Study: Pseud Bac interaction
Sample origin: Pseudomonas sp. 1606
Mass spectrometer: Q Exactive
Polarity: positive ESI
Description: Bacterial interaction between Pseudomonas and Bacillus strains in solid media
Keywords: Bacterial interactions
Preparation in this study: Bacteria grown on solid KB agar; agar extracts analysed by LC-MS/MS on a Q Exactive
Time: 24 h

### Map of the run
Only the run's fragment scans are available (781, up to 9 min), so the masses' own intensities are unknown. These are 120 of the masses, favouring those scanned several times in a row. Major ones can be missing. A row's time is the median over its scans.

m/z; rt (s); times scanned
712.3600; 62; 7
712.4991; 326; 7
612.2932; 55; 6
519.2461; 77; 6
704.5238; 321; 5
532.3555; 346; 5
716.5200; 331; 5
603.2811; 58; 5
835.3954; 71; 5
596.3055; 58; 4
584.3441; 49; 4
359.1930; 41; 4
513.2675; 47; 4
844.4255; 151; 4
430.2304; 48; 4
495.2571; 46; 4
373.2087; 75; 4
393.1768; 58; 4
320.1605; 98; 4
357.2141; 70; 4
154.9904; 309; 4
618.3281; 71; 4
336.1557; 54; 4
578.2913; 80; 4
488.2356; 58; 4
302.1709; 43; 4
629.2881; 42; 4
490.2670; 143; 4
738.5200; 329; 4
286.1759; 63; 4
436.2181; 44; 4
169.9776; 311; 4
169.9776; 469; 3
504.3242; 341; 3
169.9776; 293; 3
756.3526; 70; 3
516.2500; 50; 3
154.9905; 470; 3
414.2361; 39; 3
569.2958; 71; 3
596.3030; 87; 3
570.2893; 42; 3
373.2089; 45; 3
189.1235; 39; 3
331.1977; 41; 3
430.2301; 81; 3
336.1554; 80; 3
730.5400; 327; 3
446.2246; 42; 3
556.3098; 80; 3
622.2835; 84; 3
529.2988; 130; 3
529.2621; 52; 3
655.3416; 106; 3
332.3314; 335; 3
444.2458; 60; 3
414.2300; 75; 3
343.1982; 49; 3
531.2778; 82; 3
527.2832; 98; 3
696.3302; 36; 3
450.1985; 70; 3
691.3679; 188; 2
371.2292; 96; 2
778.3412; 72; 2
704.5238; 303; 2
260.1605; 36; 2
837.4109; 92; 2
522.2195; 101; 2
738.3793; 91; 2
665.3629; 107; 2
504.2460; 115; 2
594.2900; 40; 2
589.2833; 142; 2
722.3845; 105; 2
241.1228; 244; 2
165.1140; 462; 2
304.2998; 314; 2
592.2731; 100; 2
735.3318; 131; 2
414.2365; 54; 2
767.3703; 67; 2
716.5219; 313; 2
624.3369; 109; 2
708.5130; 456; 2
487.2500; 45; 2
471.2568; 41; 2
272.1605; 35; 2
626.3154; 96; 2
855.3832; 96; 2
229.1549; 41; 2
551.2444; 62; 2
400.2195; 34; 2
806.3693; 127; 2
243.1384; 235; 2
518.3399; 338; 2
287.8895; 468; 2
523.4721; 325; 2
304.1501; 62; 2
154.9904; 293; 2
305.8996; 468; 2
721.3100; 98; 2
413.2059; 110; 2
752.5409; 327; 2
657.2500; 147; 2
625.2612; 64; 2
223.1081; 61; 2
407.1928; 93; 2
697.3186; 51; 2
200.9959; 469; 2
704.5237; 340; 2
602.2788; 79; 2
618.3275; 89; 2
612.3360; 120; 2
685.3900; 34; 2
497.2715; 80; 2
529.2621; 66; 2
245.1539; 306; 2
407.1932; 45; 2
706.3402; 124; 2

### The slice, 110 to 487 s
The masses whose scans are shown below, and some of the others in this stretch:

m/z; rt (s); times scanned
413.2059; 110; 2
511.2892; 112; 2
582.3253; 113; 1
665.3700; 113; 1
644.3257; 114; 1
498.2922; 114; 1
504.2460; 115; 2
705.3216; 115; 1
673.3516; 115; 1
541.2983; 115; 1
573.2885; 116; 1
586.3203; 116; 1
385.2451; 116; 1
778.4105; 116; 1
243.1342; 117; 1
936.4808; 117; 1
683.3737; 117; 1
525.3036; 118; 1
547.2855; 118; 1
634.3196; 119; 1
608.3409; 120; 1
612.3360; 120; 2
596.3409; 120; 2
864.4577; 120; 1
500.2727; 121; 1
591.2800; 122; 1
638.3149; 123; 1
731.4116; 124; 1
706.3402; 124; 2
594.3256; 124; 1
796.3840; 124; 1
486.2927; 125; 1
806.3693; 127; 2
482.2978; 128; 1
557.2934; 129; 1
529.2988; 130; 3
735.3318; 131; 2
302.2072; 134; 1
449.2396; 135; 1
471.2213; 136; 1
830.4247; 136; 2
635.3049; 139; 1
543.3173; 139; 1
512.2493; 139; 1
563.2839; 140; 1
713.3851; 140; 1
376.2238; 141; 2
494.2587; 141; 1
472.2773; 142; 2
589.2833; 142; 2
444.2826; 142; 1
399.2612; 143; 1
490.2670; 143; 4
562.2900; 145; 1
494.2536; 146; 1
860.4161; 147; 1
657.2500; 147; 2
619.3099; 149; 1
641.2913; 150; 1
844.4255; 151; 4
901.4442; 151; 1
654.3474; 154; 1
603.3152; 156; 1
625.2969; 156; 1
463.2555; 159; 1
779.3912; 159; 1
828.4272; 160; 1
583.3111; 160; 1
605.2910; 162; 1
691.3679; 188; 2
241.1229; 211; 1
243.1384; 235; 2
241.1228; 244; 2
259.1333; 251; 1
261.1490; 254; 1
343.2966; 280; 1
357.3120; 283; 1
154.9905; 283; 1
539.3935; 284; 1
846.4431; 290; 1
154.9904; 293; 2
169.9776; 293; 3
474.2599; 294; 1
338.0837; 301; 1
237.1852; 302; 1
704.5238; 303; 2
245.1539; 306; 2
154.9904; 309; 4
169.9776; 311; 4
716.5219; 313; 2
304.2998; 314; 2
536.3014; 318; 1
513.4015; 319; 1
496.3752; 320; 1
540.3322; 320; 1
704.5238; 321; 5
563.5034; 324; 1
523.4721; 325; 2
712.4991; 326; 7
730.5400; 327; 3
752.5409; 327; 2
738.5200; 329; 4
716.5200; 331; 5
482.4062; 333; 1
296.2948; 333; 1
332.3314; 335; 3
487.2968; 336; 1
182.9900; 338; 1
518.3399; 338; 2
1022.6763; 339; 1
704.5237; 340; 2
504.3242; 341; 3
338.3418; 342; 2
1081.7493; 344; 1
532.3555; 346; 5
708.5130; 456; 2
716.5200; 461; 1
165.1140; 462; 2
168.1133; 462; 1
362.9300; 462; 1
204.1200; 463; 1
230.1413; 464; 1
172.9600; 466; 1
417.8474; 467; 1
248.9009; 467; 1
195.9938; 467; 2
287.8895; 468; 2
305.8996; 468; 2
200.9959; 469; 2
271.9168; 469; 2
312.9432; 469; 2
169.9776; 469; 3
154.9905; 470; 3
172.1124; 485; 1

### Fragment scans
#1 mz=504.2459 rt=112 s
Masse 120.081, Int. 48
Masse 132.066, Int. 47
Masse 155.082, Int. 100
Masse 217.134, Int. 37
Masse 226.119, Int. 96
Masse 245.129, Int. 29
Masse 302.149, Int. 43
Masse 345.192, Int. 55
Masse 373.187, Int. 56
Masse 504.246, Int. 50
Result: C24H34N5O7+; most likely C24H33N5O7 as [M+H]+. No structure assigned.
Peak assignments: m/z 120.081 C8H10N+ | m/z 132.066 C5H10NO3+ | m/z 155.082 C7H11N2O2+ | m/z 217.134 C13H17N2O+ | m/z 226.119 C10H16N3O3+ | m/z 245.129 C14H17N2O2+ | m/z 302.149 C16H20N3O3+ | m/z 373.187 C19H25N4O4+ | m/z 504.246 precursor
Possible structures for C24H33N5O7 [M+H]+ (probability): CC(NC(=O)CNC(=O)C1CCCN1C(=O)C(N)Cc1ccccc1)C(=O)N1CC(O)CC1C(=O)O (in silico) 0.15 | not listed 0.85

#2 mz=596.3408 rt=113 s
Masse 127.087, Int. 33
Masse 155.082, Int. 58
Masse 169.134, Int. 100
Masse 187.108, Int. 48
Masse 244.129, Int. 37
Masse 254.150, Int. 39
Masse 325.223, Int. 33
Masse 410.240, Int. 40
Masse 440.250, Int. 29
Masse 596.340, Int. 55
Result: C27H46N7O8+; most likely C27H45N7O8 as [M+H]+. No structure assigned. Class: Polypeptides.
Peak assignments: m/z 127.087 C6H11N2O+ | m/z 155.082 C7H11N2O2+ | m/z 169.134 C9H17N2O+ | m/z 187.108 C8H15N2O3+ | m/z 244.129 C10H18N3O4+ | m/z 254.150 C12H20N3O3+ | m/z 410.240 C19H32N5O5+ | m/z 440.250 C20H34N5O6+ | m/z 596.340 precursor
Possible structures for C27H45N7O8 [M+H]+ (probability): CC(NC(=O)C1CCCN1C(=O)CNC(=O)C(NC(=O)C1CCCN1C(=O)CNC(=O)C(N)C(C)C)C(C)C)C(=O)O (in silico) 0.13 | not listed 0.87

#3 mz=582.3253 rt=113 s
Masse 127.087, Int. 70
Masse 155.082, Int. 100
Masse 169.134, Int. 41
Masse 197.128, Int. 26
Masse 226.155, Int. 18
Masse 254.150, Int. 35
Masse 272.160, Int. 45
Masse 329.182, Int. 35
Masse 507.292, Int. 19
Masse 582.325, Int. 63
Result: The ion is C26H44N7O8+. This ion alone may not settle the call.
Peak assignments: m/z 127.087 C6H11N2O+ | m/z 155.082 C7H11N2O2+ | m/z 169.134 C9H17N2O+ | m/z 197.128 C10H17N2O2+ | m/z 226.155 C11H20N3O2+ | m/z 254.150 C12H20N3O3+ | m/z 272.160 C12H22N3O4+ | m/z 329.182 C14H25N4O5+ | m/z 507.292 C24H39N6O6+ (loss of C2H5NO2) | m/z 582.325 precursor

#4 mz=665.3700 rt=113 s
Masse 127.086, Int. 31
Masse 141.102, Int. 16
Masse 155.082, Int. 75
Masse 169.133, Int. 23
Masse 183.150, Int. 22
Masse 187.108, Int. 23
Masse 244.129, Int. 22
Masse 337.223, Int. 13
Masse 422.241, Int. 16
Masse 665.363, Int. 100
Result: Low-mass fragments fit 155.082 C7H11N2O2+, 141.102 C7H13N2O+, 127.086 C6H11N2O+. Formula: undetermined. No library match.

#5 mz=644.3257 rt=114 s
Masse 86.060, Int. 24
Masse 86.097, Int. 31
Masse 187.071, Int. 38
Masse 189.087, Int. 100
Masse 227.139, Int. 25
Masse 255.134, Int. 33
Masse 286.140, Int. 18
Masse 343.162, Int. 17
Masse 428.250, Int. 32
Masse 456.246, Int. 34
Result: C27H46N7O11+; most likely C27H45N7O11 as [M+H]+. No structure assigned.
Peak assignments: m/z 86.060 C4H8NO+ | m/z 86.097 C5H12N+ | m/z 187.071 C7H11N2O4+ | m/z 189.087 C7H13N2O4+ | m/z 227.139 C11H19N2O3+ | m/z 255.134 C12H19N2O4+ | m/z 286.140 C12H20N3O5+

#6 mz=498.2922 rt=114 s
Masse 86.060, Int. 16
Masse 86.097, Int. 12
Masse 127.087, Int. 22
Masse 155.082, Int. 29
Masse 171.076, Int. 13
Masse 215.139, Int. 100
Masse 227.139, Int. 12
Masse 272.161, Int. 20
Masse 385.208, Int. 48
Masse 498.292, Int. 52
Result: C23H40N5O7+; most likely C23H39N5O7 as [M+H]+. No structure assigned.
Peak assignments: m/z 86.060 C4H8NO+ | m/z 86.097 C5H12N+ | m/z 127.087 C6H11N2O+ | m/z 155.082 C7H11N2O2+ | m/z 171.076 C7H11N2O3+ | m/z 215.139 C10H19N2O3+ | m/z 227.139 C11H19N2O3+ | m/z 272.161 C12H22N3O4+ | m/z 385.208 C17H29N4O6+ | m/z 498.292 precursor

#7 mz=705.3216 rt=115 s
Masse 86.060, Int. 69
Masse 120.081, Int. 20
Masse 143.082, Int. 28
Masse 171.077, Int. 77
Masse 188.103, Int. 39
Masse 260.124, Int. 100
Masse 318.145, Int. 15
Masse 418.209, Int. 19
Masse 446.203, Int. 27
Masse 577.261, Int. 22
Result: C31H45N8O11+; most likely C31H44N8O11 as [M+H]+. No structure assigned.
Peak assignments: m/z 86.060 C4H8NO+ | m/z 120.081 C8H10N+ | m/z 143.082 C6H11N2O2+ | m/z 171.077 C7H11N2O3+ | m/z 188.103 C7H14N3O3+ | m/z 260.124 C10H18N3O5+ | m/z 318.145 C16H20N3O4+ | m/z 577.261 C26H37N6O9+

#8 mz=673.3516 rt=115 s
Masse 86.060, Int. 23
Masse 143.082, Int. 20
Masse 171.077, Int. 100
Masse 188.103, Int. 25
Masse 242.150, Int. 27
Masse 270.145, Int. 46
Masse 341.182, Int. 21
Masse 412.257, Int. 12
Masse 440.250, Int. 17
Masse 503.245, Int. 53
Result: C28H49N8O11+; most likely C28H48N8O11 as [M+H]+. No structure assigned.
Peak assignments: m/z 86.060 C4H8NO+ | m/z 143.082 C6H11N2O2+ | m/z 171.077 C7H11N2O3+ | m/z 188.103 C7H14N3O3+ | m/z 242.150 C11H20N3O3+ | m/z 270.145 C12H20N3O4+ | m/z 412.257 C19H34N5O5+ | m/z 503.245 C20H35N6O9+

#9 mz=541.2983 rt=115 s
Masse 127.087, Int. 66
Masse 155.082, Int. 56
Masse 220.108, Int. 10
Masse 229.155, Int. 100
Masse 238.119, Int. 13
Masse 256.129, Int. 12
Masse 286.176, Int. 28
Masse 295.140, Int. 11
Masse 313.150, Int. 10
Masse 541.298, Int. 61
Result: C24H41N6O8+; most likely C24H40N6O8 as [M+H]+. No structure assigned. Class: Polypeptides.
Peak assignments: m/z 127.087 C6H11N2O+ | m/z 155.082 C7H11N2O2+ | m/z 220.108 C11H14N3O2+ | m/z 229.155 C11H21N2O3+ | m/z 238.119 C11H16N3O3+ | m/z 256.129 C11H18N3O4+ | m/z 286.176 C13H24N3O4+ | m/z 313.150 C13H21N4O5+ | m/z 541.298 precursor

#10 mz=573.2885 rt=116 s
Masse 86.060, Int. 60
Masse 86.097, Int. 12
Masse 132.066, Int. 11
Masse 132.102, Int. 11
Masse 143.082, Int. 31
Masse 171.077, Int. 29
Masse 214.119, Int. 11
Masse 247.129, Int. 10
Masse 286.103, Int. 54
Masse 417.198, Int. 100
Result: C24H41N6O10+; most likely C24H40N6O10 as [M+H]+. No structure assigned. Class: Carboxylic acids and derivatives.
Peak assignments: m/z 86.060 C4H8NO+ | m/z 86.097 C5H12N+ | m/z 132.066 C5H10NO3+ | m/z 132.102 C6H14NO2+ | m/z 143.082 C6H11N2O2+ | m/z 171.077 C7H11N2O3+ | m/z 214.119 C9H16N3O3+ | m/z 247.129 C10H19N2O5+ | m/z 286.103 C11H16N3O6+ | m/z 417.198 C17H29N4O8+

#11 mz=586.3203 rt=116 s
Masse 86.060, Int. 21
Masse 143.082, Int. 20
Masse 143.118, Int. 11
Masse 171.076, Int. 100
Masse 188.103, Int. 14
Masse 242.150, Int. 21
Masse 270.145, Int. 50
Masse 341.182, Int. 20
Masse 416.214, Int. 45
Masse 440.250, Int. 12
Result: C25H44N7O9+; most likely C25H43N7O9 as [M+H]+. No structure assigned.
Peak assignments: m/z 86.060 C4H8NO+ | m/z 143.082 C6H11N2O2+ | m/z 143.118 C7H15N2O+ | m/z 171.076 C7H11N2O3+ | m/z 188.103 C7H14N3O3+ | m/z 242.150 C11H20N3O3+ | m/z 270.145 C12H20N3O4+ | m/z 416.214 C17H30N5O7+ | m/z 440.250 C20H34N5O6+

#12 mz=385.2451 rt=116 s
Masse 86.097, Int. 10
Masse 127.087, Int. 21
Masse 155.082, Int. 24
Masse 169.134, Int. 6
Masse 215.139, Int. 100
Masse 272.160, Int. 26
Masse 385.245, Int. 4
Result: C18H33N4O5+; most likely C18H32N4O5 as [M+H]+. No structure assigned. Class: Polypeptides.
Peak assignments: m/z 86.097 C5H12N+ | m/z 127.087 C6H11N2O+ | m/z 155.082 C7H11N2O2+ | m/z 169.134 C9H17N2O+ | m/z 215.139 C10H19N2O3+ | m/z 272.160 C12H22N3O4+ | m/z 385.245 precursor
Possible structures for C18H32N4O5 [M+H]+ (probability): CCC(C)C(N)C(=O)NCC(=O)N1CCCC1C(=O)NC(C(=O)O)C(C)C (in silico) 0.11 | CC(C)CC(N)C(=O)NCC(=O)N1CCCC1C(=O)NC(C(=O)O)C(C)C (in silico) 0.11 | not listed 0.78

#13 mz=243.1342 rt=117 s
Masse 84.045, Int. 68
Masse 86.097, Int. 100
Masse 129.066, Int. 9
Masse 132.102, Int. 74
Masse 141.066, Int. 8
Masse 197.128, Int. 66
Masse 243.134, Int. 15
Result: C11H19N2O4+; most likely C11H18N2O4 as [M+H]+. No structure assigned. Class: Carboxylic acids and derivatives.
Peak assignments: m/z 84.045 C4H6NO+ | m/z 86.097 C5H12N+ | m/z 129.066 C5H9N2O2+ | m/z 132.102 C6H14NO2+ | m/z 141.066 C6H9N2O2+ | m/z 197.128 C10H17N2O2+ (loss of CH2O2) | m/z 243.134 precursor
Possible structures for C11H18N2O4 [M+H]+ (probability): 3-(5-butan-2-yl-3,6-dioxopiperazin-2-yl)propanoic acid, CCC(C)C1NC(=O)C(CCC(=O)O)NC1=O 0.07 | PyroglutamylIsoleucine, CCC(C)C(NC(=O)C1CCC(=O)N1)C(=O)O 0.06 | Pyroglutamylleucine, CC(C)CC(NC(=O)C1CCC(=O)N1)C(=O)O 0.05 | not listed 0.82

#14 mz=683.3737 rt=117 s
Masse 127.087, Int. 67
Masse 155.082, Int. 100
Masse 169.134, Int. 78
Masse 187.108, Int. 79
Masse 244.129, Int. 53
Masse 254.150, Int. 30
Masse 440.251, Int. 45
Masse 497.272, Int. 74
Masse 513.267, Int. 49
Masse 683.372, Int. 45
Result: C30H51N8O10+; most likely C30H50N8O10 as [M+H]+. No structure assigned. Class: Polypeptides.
Peak assignments: m/z 127.087 C6H11N2O+ | m/z 155.082 C7H11N2O2+ | m/z 169.134 C9H17N2O+ | m/z 187.108 C8H15N2O3+ | m/z 244.129 C10H18N3O4+ | m/z 254.150 C12H20N3O3+ | m/z 497.272 C22H37N6O7+ | m/z 683.372 precursor

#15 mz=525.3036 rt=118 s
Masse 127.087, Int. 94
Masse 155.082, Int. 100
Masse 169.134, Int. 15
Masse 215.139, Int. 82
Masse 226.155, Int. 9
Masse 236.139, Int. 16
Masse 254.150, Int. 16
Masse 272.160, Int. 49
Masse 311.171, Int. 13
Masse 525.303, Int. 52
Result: C24H41N6O7+; most likely C24H40N6O7 as [M+H]+. No structure assigned. Class: Polypeptides.
Peak assignments: m/z 127.087 C6H11N2O+ | m/z 155.082 C7H11N2O2+ | m/z 169.134 C9H17N2O+ | m/z 215.139 C10H19N2O3+ | m/z 226.155 C11H20N3O2+ | m/z 236.139 C12H18N3O2+ | m/z 254.150 C12H20N3O3+ | m/z 272.160 C12H22N3O4+ | m/z 311.171 C14H23N4O4+ | m/z 525.303 precursor
Possible structures for C24H40N6O7 [M+H]+ (probability): CC(C)C(NC(=O)C1CCCN1C(=O)CNC(=O)C(NC(=O)C1CCCN1C(=O)CN)C(C)C)C(=O)O (in silico) 0.21 | not listed 0.79

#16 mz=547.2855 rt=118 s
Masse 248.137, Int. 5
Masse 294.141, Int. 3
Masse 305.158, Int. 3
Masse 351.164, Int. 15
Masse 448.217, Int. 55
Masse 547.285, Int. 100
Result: Comes out with scan 15, and together they fit one molecule, C24H40N6O7, as [M+H]+ there and [M+Na]+ here. That would make the ion C24H40N6NaO7+.
Peak assignments: m/z 248.137 C11H19N3NaO2+ | m/z 448.217 C19H31N5NaO6+ (loss of C5H9NO) | m/z 547.285 precursor

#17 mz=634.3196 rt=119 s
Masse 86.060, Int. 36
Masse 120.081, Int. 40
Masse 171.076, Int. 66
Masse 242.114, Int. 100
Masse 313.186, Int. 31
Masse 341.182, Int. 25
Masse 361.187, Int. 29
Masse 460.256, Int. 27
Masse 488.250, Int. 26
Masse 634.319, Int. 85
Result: C29H44N7O9+; most likely C29H43N7O9 as [M+H]+. No structure assigned. Class: Carboxylic acids and derivatives.
Peak assignments: m/z 86.060 C4H8NO+ | m/z 120.081 C8H10N+ | m/z 171.076 C7H11N2O3+ | m/z 242.114 C10H16N3O4+ | m/z 488.250 C24H34N5O6+ | m/z 634.319 precursor
Possible structures for C29H43N7O9 [M+H]+ (probability): CC(NC(=O)CNC(=O)C(NC(=O)C(C)NC(=O)CNC(=O)C1CC(O)CN1C(=O)C(N)Cc1ccccc1)C(C)C)C(=O)O (in silico) 0.13 | not listed 0.87

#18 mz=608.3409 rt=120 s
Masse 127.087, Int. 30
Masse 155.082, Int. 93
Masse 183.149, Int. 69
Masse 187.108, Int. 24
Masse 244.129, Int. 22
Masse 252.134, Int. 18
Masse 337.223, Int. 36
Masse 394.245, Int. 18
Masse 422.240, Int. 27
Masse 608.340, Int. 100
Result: C28H46N7O8+; most likely C28H45N7O8 as [M+H]+. No structure assigned. Class: Polypeptides.
Peak assignments: m/z 127.087 C6H11N2O+ | m/z 155.082 C7H11N2O2+ | m/z 183.149 C10H19N2O+ | m/z 187.108 C8H15N2O3+ | m/z 244.129 C10H18N3O4+ | m/z 252.134 C12H18N3O3+ | m/z 422.240 C20H32N5O5+ | m/z 608.340 precursor

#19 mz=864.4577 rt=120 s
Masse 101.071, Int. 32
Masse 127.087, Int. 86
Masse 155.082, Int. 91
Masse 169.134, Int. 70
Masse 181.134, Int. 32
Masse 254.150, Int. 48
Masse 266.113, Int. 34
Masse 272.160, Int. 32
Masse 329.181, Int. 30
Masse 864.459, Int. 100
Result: Low-mass fragments fit 169.134 C9H17N2O+, 155.082 C7H11N2O2+, 127.087 C6H11N2O+, 101.071 C4H9N2O+. Formula: undetermined. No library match.

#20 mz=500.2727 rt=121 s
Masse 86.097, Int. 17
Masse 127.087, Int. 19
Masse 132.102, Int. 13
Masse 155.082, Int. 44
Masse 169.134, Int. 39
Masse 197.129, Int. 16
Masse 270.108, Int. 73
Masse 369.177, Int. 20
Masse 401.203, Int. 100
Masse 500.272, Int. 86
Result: Low-mass fragments fit 155.082 C7H11N2O2+, 132.102 C6H14NO2+, 127.087 C6H11N2O+, 86.097 C5H12N+. Commonly read as 86.097 (leucine or isoleucine immonium), though other structures fit. Formula: undetermined. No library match.

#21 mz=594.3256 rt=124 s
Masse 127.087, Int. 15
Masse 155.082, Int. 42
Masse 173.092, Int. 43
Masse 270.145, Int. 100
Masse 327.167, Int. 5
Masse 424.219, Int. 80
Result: Best ion formula, uncertain: C27H44N7O8+. This ion alone may not settle the call.
Peak assignments: m/z 127.087 C6H11N2O+ | m/z 155.082 C7H11N2O2+ | m/z 173.092 C7H13N2O3+ | m/z 270.145 C12H20N3O4+ | m/z 327.167 C14H23N4O5+ | m/z 424.219 C19H30N5O6+

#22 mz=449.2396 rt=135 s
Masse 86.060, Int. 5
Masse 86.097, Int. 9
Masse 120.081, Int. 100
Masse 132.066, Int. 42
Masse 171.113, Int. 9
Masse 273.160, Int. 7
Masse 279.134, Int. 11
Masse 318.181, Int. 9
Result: C22H33N4O6+; most likely C22H32N4O6 as [M+H]+. No structure assigned. Class: Carboxylic acids and derivatives.
Peak assignments: m/z 86.060 C4H8NO+ | m/z 86.097 C5H12N+ | m/z 120.081 C8H10N+ | m/z 132.066 C5H10NO3+ | m/z 171.113 C8H15N2O2+ | m/z 273.160 C16H21N2O2+ | m/z 279.134 C14H19N2O4+ | m/z 318.181 C17H24N3O3+
Possible structures for C22H32N4O6 [M+H]+ (probability): CC(C)CC(N)C(=O)NCC(=O)NC(Cc1ccccc1)C(=O)N1CC(O)CC1C(=O)O (in silico) 0.17 | not listed 0.83

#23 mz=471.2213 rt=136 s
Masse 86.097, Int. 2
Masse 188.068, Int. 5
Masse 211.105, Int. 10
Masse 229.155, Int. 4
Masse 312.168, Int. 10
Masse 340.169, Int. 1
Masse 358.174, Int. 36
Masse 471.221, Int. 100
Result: Elutes with scan 22, and together they fit one molecule, C22H32N4O6, as [M+H]+ there and [M+Na]+ here. That would make the ion C22H32N4NaO6+.
Peak assignments: m/z 86.097 C5H12N+ | m/z 188.068 C9H11NNaO2+ | m/z 211.105 C8H16N2NaO3+ | m/z 229.155 C11H21N2O3+ | m/z 312.168 C16H23N3NaO2+ | m/z 358.174 C17H25N3NaO4+ | m/z 471.221 precursor

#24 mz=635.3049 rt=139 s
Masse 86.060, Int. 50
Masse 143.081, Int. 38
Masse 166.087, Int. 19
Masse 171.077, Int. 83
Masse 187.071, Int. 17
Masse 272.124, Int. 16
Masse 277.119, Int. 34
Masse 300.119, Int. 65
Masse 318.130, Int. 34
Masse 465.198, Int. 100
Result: C29H43N6O10+; most likely C29H42N6O10 as [M+H]+. No structure assigned. Class: Carboxylic acids and derivatives.
Peak assignments: m/z 86.060 C4H8NO+ | m/z 143.081 C6H11N2O2+ | m/z 166.087 C9H12NO2+ | m/z 171.077 C7H11N2O3+ | m/z 187.071 C7H11N2O4+ | m/z 272.124 C11H18N3O5+ | m/z 300.119 C12H18N3O6+ | m/z 318.130 C12H20N3O7+ | m/z 465.198 C21H29N4O8+
Possible structures for C29H42N6O10 [M+H]+ (probability): CCC(C)C(NC(=O)CN)C(=O)N1CC(O)CC1C(=O)NCC(=O)NC(CCC(=O)O)C(=O)NC(Cc1ccccc1)C(=O)O (in silico) 0.13 | CC(C)CC(NC(=O)CN)C(=O)N1CC(O)CC1C(=O)NCC(=O)NC(CCC(=O)O)C(=O)NC(Cc1ccccc1)C(=O)O (in silico) 0.06 | not listed 0.81

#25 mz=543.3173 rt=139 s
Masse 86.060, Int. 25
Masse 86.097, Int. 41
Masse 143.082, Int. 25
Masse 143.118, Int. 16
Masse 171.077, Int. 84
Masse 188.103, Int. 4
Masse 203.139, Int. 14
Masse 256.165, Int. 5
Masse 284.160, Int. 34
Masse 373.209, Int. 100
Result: C24H43N6O8+; most likely C24H42N6O8 as [M+H]+. No structure assigned. Class: Carboxylic acids and derivatives.
Peak assignments: m/z 86.060 C4H8NO+ | m/z 86.097 C5H12N+ | m/z 143.082 C6H11N2O2+ | m/z 143.118 C7H15N2O+ | m/z 171.077 C7H11N2O3+ | m/z 188.103 C7H14N3O3+ | m/z 203.139 C9H19N2O3+ | m/z 256.165 C12H22N3O3+ | m/z 284.160 C13H22N3O4+ | m/z 373.209 C16H29N4O6+

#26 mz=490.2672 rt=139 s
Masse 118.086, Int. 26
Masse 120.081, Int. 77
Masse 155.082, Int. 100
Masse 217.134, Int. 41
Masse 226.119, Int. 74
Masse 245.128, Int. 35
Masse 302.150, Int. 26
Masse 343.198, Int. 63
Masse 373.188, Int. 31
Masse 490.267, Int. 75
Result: C24H36N5O6+; most likely C24H35N5O6 as [M+H]+. No structure assigned. Class: Polypeptides.
Peak assignments: m/z 118.086 C5H12NO2+ | m/z 120.081 C8H10N+ | m/z 155.082 C7H11N2O2+ | m/z 217.134 C13H17N2O+ | m/z 226.119 C10H16N3O3+ | m/z 245.128 C14H17N2O2+ | m/z 302.150 C16H20N3O3+ | m/z 343.198 C15H27N4O5+ | m/z 373.188 C19H25N4O4+ | m/z 490.267 precursor
Possible structures for C24H35N5O6 [M+H]+ (probability): CC(NC(=O)CNC(=O)C1CCCN1C(=O)C(N)Cc1ccccc1)C(=O)NC(C(=O)O)C(C)C (in silico) 0.22 | not listed 0.78

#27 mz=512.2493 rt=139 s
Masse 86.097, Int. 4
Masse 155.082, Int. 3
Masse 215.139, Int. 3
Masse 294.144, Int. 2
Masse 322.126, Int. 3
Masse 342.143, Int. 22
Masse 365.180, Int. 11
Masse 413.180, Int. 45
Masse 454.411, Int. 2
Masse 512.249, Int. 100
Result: Elutes with scan 26, and together they fit one molecule, C24H35N5O6, as [M+H]+ there and [M+Na]+ here. That would make the ion C24H35N5NaO6+.
Peak assignments: m/z 86.097 C5H12N+ | m/z 155.082 C7H11N2O2+ | m/z 215.139 C10H19N2O3+ | m/z 294.144 C14H20N3O4+ | m/z 322.126 C14H21NNaO6+ | m/z 365.180 C15H26N4NaO5+ | m/z 413.180 C19H26N4NaO5+ (loss of C5H9NO) | m/z 512.249 precursor

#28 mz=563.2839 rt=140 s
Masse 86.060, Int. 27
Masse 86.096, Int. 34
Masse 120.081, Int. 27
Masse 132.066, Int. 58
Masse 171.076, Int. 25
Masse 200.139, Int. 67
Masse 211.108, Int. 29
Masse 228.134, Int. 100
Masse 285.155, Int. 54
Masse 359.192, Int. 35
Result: C26H39N6O8+; most likely C26H38N6O8 as [M+H]+. No structure assigned. Class: Polypeptides.
Peak assignments: m/z 86.060 C4H8NO+ | m/z 86.096 C5H12N+ | m/z 120.081 C8H10N+ | m/z 132.066 C5H10NO3+ | m/z 171.076 C7H11N2O3+ | m/z 200.139 C9H18N3O2+ | m/z 211.108 C10H15N2O3+ | m/z 228.134 C10H18N3O3+ | m/z 359.192 C15H27N4O6+
Possible structures for C26H38N6O8 [M+H]+ (probability): CC(C)CC(NC(=O)C(N)CC(N)=O)C(=O)NCC(=O)NC(Cc1ccccc1)C(=O)N1CC(O)CC1C(=O)O (in silico) 0.13 | not listed 0.87

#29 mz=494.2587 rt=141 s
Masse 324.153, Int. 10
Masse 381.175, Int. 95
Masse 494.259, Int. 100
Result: C21H37N5NaO7+; most likely C21H37N5O7 as [M+Na]+. No structure assigned.
Peak assignments: m/z 324.153 C13H23N3NaO5+ | m/z 381.175 C15H26N4NaO6+ | m/z 494.259 precursor

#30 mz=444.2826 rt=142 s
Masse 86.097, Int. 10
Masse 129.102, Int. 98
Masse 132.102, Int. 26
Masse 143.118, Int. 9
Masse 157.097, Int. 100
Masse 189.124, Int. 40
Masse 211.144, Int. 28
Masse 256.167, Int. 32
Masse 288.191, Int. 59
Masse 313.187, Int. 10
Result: C20H38N5O6+; most likely C20H37N5O6 as [M+H]+. No structure assigned. Class: Polypeptides.
Peak assignments: m/z 86.097 C5H12N+ | m/z 129.102 C6H13N2O+ | m/z 132.102 C6H14NO2+ | m/z 143.118 C7H15N2O+ | m/z 157.097 C7H13N2O2+ | m/z 189.124 C8H17N2O3+ | m/z 211.144 C11H19N2O2+ | m/z 256.167 C12H22N3O3+ | m/z 288.191 C13H26N3O4+ | m/z 313.187 C14H25N4O4+

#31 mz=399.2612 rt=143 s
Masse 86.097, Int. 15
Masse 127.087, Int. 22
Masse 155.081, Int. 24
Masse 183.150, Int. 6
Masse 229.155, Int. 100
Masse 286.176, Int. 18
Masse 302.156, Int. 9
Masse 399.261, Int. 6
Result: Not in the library, but it fragments like diprotin A (CCC(C)C(N)C(=O)N1CCCC1C(=O)NC(C(=O)O)C(C)CC) offset by +57.0215 = +C2H3NO. That gives C19H34N4O5 ([M+H]+). The formula is firmer than the structure.
Peak assignments: m/z 86.097 C5H12N+ | m/z 127.087 C6H11N2O+ | m/z 155.081 C7H11N2O2+ | m/z 229.155 C11H21N2O3+ | m/z 286.176 C13H24N3O4+ | m/z 399.261 precursor

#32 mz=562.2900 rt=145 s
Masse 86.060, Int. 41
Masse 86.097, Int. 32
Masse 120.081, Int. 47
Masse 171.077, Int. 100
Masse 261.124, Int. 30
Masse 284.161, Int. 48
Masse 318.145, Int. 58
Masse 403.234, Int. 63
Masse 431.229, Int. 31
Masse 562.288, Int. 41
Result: C27H40N5O8+; most likely C27H39N5O8 as [M+H]+. No structure assigned. Class: Carboxylic acids and derivatives.
Peak assignments: m/z 86.060 C4H8NO+ | m/z 86.097 C5H12N+ | m/z 120.081 C8H10N+ | m/z 171.077 C7H11N2O3+ | m/z 261.124 C14H17N2O3+ | m/z 284.161 C13H22N3O4+ | m/z 318.145 C16H20N3O4+ | m/z 431.229 C22H31N4O5+ | m/z 562.288 precursor

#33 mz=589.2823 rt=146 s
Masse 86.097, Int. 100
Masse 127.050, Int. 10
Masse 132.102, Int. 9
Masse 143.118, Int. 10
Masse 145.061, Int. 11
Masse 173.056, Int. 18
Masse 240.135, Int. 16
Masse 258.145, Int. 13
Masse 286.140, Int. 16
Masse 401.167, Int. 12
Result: C24H41N6O11+; most likely C24H40N6O11 as [M+H]+. No structure assigned.
Peak assignments: m/z 86.097 C5H12N+ | m/z 127.050 C5H7N2O2+ | m/z 132.102 C6H14NO2+ | m/z 143.118 C7H15N2O+ | m/z 145.061 C5H9N2O3+ | m/z 173.056 C6H9N2O4+ | m/z 240.135 C11H18N3O3+ | m/z 258.145 C11H20N3O4+ | m/z 286.140 C12H20N3O5+ | m/z 401.167 C16H25N4O8+

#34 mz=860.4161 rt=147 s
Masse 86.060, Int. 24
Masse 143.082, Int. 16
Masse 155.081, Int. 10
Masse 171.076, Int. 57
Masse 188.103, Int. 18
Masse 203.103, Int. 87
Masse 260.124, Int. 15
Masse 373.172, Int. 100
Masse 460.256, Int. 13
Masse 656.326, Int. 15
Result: C39H58N9O13+; most likely C39H57N9O13 as [M+H]+. No structure assigned. Class: Polypeptides.
Peak assignments: m/z 86.060 C4H8NO+ | m/z 143.082 C6H11N2O2+ | m/z 155.081 C7H11N2O2+ | m/z 171.076 C7H11N2O3+ | m/z 188.103 C7H14N3O3+ | m/z 203.103 C8H15N2O4+ | m/z 260.124 C10H18N3O5+

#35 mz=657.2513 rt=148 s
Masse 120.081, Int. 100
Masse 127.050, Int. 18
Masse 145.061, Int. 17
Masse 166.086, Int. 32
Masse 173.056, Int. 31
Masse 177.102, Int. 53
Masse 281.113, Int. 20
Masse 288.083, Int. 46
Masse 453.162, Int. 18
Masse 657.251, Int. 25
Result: C30H37N6O11+; most likely C30H36N6O11 as [M+H]+. No structure assigned. Class: Polypeptides.
Peak assignments: m/z 120.081 C8H10N+ | m/z 127.050 C5H7N2O2+ | m/z 145.061 C5H9N2O3+ | m/z 166.086 C9H12NO2+ | m/z 173.056 C6H9N2O4+ | m/z 177.102 C10H13N2O+ | m/z 281.113 C13H17N2O5+ | m/z 288.083 C10H14N3O7+ | m/z 453.162 C19H25N4O9+ | m/z 657.251 precursor
Possible structures for C30H36N6O11 [M+H]+ (probability): NCC(=O)NC(Cc1ccccc1)C(=O)NC(CC(=O)O)C(=O)NCC(=O)NC(CC(=O)O)C(=O)NC(Cc1ccccc1)C(=O)O (in silico) 0.20 | NC(Cc1ccccc1)C(=O)NCC(=O)NC(CC(=O)O)C(=O)NCC(=O)NC(CC(=O)O)C(=O)NC(Cc1ccccc1)C(=O)O (in silico) 0.03 | not listed 0.77

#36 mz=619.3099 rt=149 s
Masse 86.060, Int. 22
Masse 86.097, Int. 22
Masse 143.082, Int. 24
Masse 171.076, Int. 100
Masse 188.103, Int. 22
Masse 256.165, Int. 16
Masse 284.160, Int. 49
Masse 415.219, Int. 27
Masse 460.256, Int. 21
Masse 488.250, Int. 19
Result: C29H43N6O9+; most likely C29H42N6O9 as [M+H]+. No structure assigned. Class: Carboxylic acids and derivatives.
Peak assignments: m/z 86.060 C4H8NO+ | m/z 86.097 C5H12N+ | m/z 143.082 C6H11N2O2+ | m/z 171.076 C7H11N2O3+ | m/z 188.103 C7H14N3O3+ | m/z 256.165 C12H22N3O3+ | m/z 284.160 C13H22N3O4+ | m/z 415.219 C18H31N4O7+ | m/z 488.250 C24H34N5O6+
Possible structures for C29H42N6O9 [M+H]+ (probability): CC(C)CC(NC(=O)CNC(=O)C1CC(O)CN1C(=O)C(Cc1ccccc1)NC(=O)CN)C(=O)N1CC(O)CC1C(=O)O (in silico) 0.12 | CCC(C)C(NC(=O)CNC(=O)C1CC(O)CN1C(=O)C(Cc1ccccc1)NC(=O)CN)C(=O)N1CC(O)CC1C(=O)O (in silico) 0.03 | not listed 0.85

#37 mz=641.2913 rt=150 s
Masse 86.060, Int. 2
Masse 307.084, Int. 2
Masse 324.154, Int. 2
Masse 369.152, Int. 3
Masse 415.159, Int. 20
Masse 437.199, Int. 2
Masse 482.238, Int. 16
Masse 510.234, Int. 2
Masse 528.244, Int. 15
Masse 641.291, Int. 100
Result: Appears at about the same time as scan 36, and the two masses fit one molecule, C29H42N6O9, as [M+H]+ there and [M+Na]+ here. So this ion is probably C29H42N6NaO9+.
Peak assignments: m/z 86.060 C4H8NO+ | m/z 324.154 C13H23N3NaO5+ | m/z 641.291 precursor

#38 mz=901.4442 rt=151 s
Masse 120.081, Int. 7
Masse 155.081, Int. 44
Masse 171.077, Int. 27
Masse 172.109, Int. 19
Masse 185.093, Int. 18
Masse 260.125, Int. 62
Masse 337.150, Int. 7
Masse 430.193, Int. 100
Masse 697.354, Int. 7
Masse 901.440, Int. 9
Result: The ion is C41H61N10O13+. This ion alone may not settle the call.
Peak assignments: m/z 120.081 C8H10N+ | m/z 155.081 C7H11N2O2+ | m/z 171.077 C7H11N2O3+ | m/z 172.109 C7H14N3O2+ | m/z 185.093 C8H13N2O3+ | m/z 901.440 precursor

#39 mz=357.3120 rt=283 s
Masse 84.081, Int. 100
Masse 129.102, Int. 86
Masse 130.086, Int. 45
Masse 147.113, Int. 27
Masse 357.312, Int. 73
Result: C20H41N2O3+; most likely C20H40N2O3 as [M+H]+. No structure assigned. Class: Carboxylic acids and derivatives.
Peak assignments: m/z 84.081 C5H10N+ | m/z 129.102 C6H13N2O+ | m/z 130.086 C6H12NO2+ | m/z 147.113 C6H15N2O2+ | m/z 357.312 precursor
Possible structures for C20H40N2O3 [M+H]+ (probability): N6-myristoyl lysine, CCCCCCCCCCCCCC(=O)NCCCCC(N)C(=O)O 0.13 | Lys-C14:0, CCCCCCCCCCCCCC(=O)NC(CCCCN)C(=O)O 0.13 | not listed 0.74

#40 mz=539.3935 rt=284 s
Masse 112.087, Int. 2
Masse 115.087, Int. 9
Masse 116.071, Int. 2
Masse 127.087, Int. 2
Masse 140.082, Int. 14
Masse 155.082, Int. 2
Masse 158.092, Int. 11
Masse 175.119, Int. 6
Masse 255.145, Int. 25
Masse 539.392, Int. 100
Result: Low-mass fragments fit 158.092 C6H12N3O2+, 155.082 C7H11N2O2+, 127.087 C6H11N2O+, 116.071 C5H10NO2+, 115.087 C5H11N2O+. Formula: undetermined. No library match.

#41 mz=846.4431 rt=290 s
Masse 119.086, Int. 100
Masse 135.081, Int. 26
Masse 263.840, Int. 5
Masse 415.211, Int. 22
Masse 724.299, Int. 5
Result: Low-mass fragments fit 135.081 C9H11O+, 119.086 C9H11+. Formula: undetermined. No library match.

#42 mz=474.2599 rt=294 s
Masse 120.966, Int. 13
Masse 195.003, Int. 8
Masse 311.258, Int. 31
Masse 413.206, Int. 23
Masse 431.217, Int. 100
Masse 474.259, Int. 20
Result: A weak lead: LPE 16:1, C21H42NO7P, [M+Na]+.
Peak assignments: m/z 195.003 C3H9NaO6P+ | m/z 311.258 C19H35O3+ | m/z 413.206 C19H35NaO6P+ (loss of C2H7NO) | m/z 431.217 C19H37NaO7P+ (loss of C2H5N) | m/z 474.259 precursor

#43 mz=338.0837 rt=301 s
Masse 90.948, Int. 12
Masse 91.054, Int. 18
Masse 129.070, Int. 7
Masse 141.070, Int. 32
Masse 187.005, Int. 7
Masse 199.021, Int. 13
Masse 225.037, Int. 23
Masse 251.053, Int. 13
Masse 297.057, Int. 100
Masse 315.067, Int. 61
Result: Low-mass fragments fit 141.070 C11H9+, 129.070 C10H9+, 91.054 C7H7+. Commonly read as 91.054 (benzyl or tropylium), though other structures fit. Formula: undetermined. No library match.

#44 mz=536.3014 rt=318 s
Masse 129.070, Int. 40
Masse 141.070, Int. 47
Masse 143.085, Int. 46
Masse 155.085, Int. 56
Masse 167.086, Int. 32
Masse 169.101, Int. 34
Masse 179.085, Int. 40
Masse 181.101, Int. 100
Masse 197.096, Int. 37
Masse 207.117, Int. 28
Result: Best ion formula, uncertain: C32H42NO6+.
Peak assignments: m/z 129.070 C10H9+ | m/z 141.070 C11H9+ | m/z 143.085 C11H11+ | m/z 155.085 C12H11+ | m/z 167.086 C13H11+ | m/z 169.101 C13H13+ | m/z 179.085 C14H11+ | m/z 181.101 C14H13+ | m/z 197.096 C14H13O+ | m/z 207.117 C16H15+

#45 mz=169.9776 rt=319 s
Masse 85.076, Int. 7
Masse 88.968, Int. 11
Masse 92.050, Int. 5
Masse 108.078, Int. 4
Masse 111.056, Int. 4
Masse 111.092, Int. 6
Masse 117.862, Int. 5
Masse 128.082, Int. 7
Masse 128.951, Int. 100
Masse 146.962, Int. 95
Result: Likely inorganic or metal-containing ion.

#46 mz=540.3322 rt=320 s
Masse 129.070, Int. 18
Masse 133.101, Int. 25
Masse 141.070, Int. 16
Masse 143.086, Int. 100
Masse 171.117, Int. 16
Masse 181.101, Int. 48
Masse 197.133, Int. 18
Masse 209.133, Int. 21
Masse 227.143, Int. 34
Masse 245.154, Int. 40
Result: Tentative formulas, best first: C32H46NO6+, score 0.77. Under C32H46NO6+: assigned ions: 245.154 C16H21O2+, 227.143 C16H19O+, 209.133 C16H17+, 197.133 C15H17+, 181.101 C14H13+, 171.117 C13H15+, 143.086 C11H11+, 141.070 C11H9+, 133.101 C10H13+, 129.070 C10H9+. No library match.

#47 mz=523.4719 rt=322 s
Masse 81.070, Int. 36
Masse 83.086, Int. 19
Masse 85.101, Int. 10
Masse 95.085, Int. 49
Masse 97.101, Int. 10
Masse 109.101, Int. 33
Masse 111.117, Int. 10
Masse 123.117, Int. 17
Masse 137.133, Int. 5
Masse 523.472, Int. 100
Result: Best ion formula, uncertain: C33H63O4+.
Peak assignments: m/z 81.070 C6H9+ | m/z 83.086 C6H11+ | m/z 85.101 C6H13+ | m/z 95.085 C7H11+ | m/z 97.101 C7H13+ | m/z 109.101 C8H13+ | m/z 111.117 C8H15+ | m/z 123.117 C9H15+ | m/z 137.133 C10H17+ | m/z 523.472 precursor

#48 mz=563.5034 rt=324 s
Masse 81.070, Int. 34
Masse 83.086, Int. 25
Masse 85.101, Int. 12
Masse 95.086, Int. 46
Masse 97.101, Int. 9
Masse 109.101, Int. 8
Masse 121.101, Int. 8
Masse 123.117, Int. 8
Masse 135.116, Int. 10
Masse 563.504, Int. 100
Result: Best ion formula, uncertain: C36H67O4+.
Peak assignments: m/z 81.070 C6H9+ | m/z 83.086 C6H11+ | m/z 85.101 C6H13+ | m/z 95.086 C7H11+ | m/z 97.101 C7H13+ | m/z 109.101 C8H13+ | m/z 121.101 C9H13+ | m/z 123.117 C9H15+ | m/z 135.116 C10H15+ | m/z 563.504 precursor

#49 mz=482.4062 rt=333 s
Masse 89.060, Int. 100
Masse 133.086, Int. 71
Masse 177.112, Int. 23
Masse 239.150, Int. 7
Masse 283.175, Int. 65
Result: C25H56NO7+; most likely C25H52O7 as [M+NH4]+. No structure assigned. Class: Organooxygen compounds.
Peak assignments: m/z 239.150 C10H23O6+ | m/z 283.175 C12H27O7+
Possible structures for C25H52O7 [M+NH4]+ (probability): CCCCCCCCCCCCCOCCOCCOCCOCCOCCOCCO 0.27 | CCCCCCCCCCCC(C)OCCOCCOCCOCCOCCOCCO (in silico) 0.08 | not listed 0.65

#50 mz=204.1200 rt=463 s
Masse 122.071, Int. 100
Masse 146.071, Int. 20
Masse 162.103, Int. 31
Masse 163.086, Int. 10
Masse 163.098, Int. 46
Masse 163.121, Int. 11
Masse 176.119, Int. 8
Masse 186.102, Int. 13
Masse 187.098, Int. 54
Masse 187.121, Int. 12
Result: Formula: undetermined. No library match.

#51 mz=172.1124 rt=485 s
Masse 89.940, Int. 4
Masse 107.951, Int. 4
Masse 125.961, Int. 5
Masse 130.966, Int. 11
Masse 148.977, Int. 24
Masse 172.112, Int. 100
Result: Likely inorganic or metal-containing ion.

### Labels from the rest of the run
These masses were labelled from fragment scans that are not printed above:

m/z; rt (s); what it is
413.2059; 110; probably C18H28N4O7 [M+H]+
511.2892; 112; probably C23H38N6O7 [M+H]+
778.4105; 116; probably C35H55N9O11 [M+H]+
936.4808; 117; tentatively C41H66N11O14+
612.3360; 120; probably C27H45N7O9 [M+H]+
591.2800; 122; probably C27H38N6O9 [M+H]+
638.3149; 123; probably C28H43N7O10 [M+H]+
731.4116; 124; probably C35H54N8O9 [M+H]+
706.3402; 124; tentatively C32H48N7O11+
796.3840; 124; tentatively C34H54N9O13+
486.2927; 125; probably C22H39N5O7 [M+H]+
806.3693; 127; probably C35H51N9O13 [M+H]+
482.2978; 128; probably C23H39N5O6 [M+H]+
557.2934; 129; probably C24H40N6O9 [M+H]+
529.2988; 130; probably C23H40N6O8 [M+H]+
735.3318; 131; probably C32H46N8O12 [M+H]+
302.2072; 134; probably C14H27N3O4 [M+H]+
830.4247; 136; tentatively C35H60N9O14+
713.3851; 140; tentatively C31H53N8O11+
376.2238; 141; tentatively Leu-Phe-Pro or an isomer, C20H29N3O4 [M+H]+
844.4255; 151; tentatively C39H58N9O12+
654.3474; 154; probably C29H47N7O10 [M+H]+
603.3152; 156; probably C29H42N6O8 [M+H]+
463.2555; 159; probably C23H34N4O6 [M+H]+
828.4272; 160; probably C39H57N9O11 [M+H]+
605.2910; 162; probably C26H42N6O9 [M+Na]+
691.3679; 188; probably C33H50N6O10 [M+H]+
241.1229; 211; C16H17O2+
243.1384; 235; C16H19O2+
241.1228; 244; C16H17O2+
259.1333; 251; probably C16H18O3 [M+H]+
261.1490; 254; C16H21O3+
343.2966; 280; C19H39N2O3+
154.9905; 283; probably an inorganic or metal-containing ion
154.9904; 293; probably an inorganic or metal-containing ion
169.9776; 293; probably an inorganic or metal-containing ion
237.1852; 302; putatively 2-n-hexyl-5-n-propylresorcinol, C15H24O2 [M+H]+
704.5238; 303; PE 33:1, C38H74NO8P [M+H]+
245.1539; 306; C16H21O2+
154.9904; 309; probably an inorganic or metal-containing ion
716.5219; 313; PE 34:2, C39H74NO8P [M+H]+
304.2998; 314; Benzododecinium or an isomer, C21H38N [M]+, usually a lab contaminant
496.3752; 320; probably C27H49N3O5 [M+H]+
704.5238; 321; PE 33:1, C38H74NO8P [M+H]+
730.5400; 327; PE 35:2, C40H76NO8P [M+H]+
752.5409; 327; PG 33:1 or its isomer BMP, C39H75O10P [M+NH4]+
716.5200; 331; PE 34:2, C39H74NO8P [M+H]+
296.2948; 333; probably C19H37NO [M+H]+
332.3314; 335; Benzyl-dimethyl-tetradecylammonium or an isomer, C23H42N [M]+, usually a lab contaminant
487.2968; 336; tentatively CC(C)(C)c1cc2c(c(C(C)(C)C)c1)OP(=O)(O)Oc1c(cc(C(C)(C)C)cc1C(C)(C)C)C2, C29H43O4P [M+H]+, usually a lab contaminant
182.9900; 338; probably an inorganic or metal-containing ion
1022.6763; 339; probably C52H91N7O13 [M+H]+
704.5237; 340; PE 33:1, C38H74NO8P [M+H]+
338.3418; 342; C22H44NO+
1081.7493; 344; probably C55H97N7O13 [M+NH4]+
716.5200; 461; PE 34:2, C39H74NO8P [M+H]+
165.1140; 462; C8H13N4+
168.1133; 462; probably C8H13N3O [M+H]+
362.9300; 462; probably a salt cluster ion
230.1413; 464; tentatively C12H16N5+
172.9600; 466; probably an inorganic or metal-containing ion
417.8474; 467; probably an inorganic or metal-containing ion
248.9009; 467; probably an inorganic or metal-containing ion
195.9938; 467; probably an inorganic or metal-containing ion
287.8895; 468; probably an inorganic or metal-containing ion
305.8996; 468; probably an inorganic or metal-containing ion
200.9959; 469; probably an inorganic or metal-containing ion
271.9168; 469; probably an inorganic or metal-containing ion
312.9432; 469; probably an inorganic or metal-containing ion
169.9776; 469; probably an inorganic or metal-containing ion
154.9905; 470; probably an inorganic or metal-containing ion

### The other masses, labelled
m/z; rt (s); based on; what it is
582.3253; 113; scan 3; probably C26H44N7O8+
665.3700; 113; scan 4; not assigned
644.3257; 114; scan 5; probably C27H45N7O11 [M+H]+
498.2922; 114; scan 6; probably C23H39N5O7 [M+H]+
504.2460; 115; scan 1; probably C24H33N5O7 [M+H]+
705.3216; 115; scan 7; probably C31H44N8O11 [M+H]+
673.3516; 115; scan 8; probably C28H48N8O11 [M+H]+
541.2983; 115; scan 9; probably C24H40N6O8 [M+H]+
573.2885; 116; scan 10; probably C24H40N6O10 [M+H]+
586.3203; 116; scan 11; probably C25H43N7O9 [M+H]+
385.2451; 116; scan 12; probably C18H32N4O5 [M+H]+
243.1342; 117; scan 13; probably C11H18N2O4 [M+H]+
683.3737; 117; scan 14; probably C30H50N8O10 [M+H]+
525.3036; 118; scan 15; probably C24H40N6O7 [M+H]+
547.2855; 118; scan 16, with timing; probably [M+Na]+ of the molecule that gives 525.3036 (C24H40N6O7)
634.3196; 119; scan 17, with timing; probably C29H43N7O9 [M+H]+, though it may just be [M+Na]+ of the molecule that gives 612.3360 (C27H45N7O9)
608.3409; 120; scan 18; probably C28H45N7O8 [M+H]+
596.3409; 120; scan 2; probably C27H45N7O8 [M+H]+
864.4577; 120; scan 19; not assigned
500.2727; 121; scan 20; not assigned
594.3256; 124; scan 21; tentatively C27H44N7O8+
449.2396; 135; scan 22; probably C22H32N4O6 [M+H]+
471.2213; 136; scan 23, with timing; probably [M+Na]+ of the molecule that gives 449.2396 (C22H32N4O6)
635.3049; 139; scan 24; probably C29H42N6O10 [M+H]+
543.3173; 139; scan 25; probably C24H42N6O8 [M+H]+
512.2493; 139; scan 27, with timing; probably [M+Na]+ of the molecule that gives 490.2670 (C24H35N5O6)
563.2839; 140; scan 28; probably C26H38N6O8 [M+H]+
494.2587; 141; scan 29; probably C21H37N5O7 [M+Na]+
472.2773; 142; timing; probably [M+H]+ of the molecule that gives 494.2587 (C21H37N5O7)
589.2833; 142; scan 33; probably C24H40N6O11 [M+H]+
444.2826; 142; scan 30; probably C20H37N5O6 [M+H]+
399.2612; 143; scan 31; probably C19H34N4O5 [M+H]+
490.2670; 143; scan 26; probably C24H35N5O6 [M+H]+
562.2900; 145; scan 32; probably C27H39N5O8 [M+H]+
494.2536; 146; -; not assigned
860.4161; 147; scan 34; probably C39H57N9O13 [M+H]+
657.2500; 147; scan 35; probably C30H36N6O11 [M+H]+
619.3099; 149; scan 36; probably C29H42N6O9 [M+H]+
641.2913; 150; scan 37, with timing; probably [M+Na]+ of the molecule that gives 619.3099 (C29H42N6O9)
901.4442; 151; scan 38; probably C41H61N10O13+
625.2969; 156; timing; probably [M+Na]+ of the molecule that gives 603.3152 (C29H42N6O8)
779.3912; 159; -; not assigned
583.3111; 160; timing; probably [M+H]+ of the molecule that gives 605.2910 (C26H42N6O9)
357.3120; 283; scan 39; probably C20H40N2O3 [M+H]+
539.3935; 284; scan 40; not assigned
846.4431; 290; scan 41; not assigned
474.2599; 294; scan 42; tentatively LPE 16:1, C21H42NO7P [M+Na]+
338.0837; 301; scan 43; not assigned
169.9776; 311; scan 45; probably an inorganic or metal-containing ion
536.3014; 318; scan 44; tentatively C32H42NO6+
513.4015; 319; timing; probably [M+NH4]+ of the molecule that gives 496.3752 (C27H49N3O5)
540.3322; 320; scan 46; not assigned
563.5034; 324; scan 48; tentatively C36H67O4+
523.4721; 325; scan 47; tentatively C33H63O4+
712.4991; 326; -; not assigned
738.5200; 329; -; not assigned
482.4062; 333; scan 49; probably C25H52O7 [M+NH4]+, in a PEG-type series, so probably a contaminant
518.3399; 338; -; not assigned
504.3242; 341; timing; probably [M+NH4]+ of the molecule that gives 487.2968 (C29H43O4P), usually a lab contaminant
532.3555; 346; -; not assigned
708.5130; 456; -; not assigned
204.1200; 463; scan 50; not assigned
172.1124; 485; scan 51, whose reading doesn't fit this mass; not assigned

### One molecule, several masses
- At 118 s, 2 masses probably come from one molecule, C24H40N6O7: 525.3036 [M+H]+ and 547.2855 [M+Na]+.
- At 135 s, 2 masses probably come from one molecule, C22H32N4O6: 449.2396 [M+H]+ and 471.2213 [M+Na]+.
- At 141 s, 2 masses probably come from one molecule, C21H37N5O7: 494.2587 [M+Na]+ and 472.2773 [M+H]+.
- At 143 s, 2 masses probably come from one molecule, C24H35N5O6: 490.2670 [M+H]+ and 512.2493 [M+Na]+.
- At 149 s, 2 masses probably come from one molecule, C29H42N6O9: 619.3099 [M+H]+ and 641.2913 [M+Na]+.
- At 156 s, 2 masses probably come from one molecule, C29H42N6O8: 603.3152 [M+H]+ and 625.2969 [M+Na]+.
- At 162 s, 2 masses probably come from one molecule, C26H42N6O9: 605.2910 [M+Na]+ and 583.3111 [M+H]+.
- At 320 s, 2 masses probably come from one molecule, C27H49N3O5: 496.3752 [M+H]+ and 513.4015 [M+NH4]+.
- At 336 s, 2 masses probably come from one molecule, tentatively CC(C)(C)c1cc2c(c(C(C)(C)C)c1)OP(=O)(O)Oc1c(cc(C(C)(C)C)cc1C(C)(C)C)C2 (C29H43O4P), usually a lab contaminant: 487.2968 [M+H]+ and 504.3242 [M+NH4]+.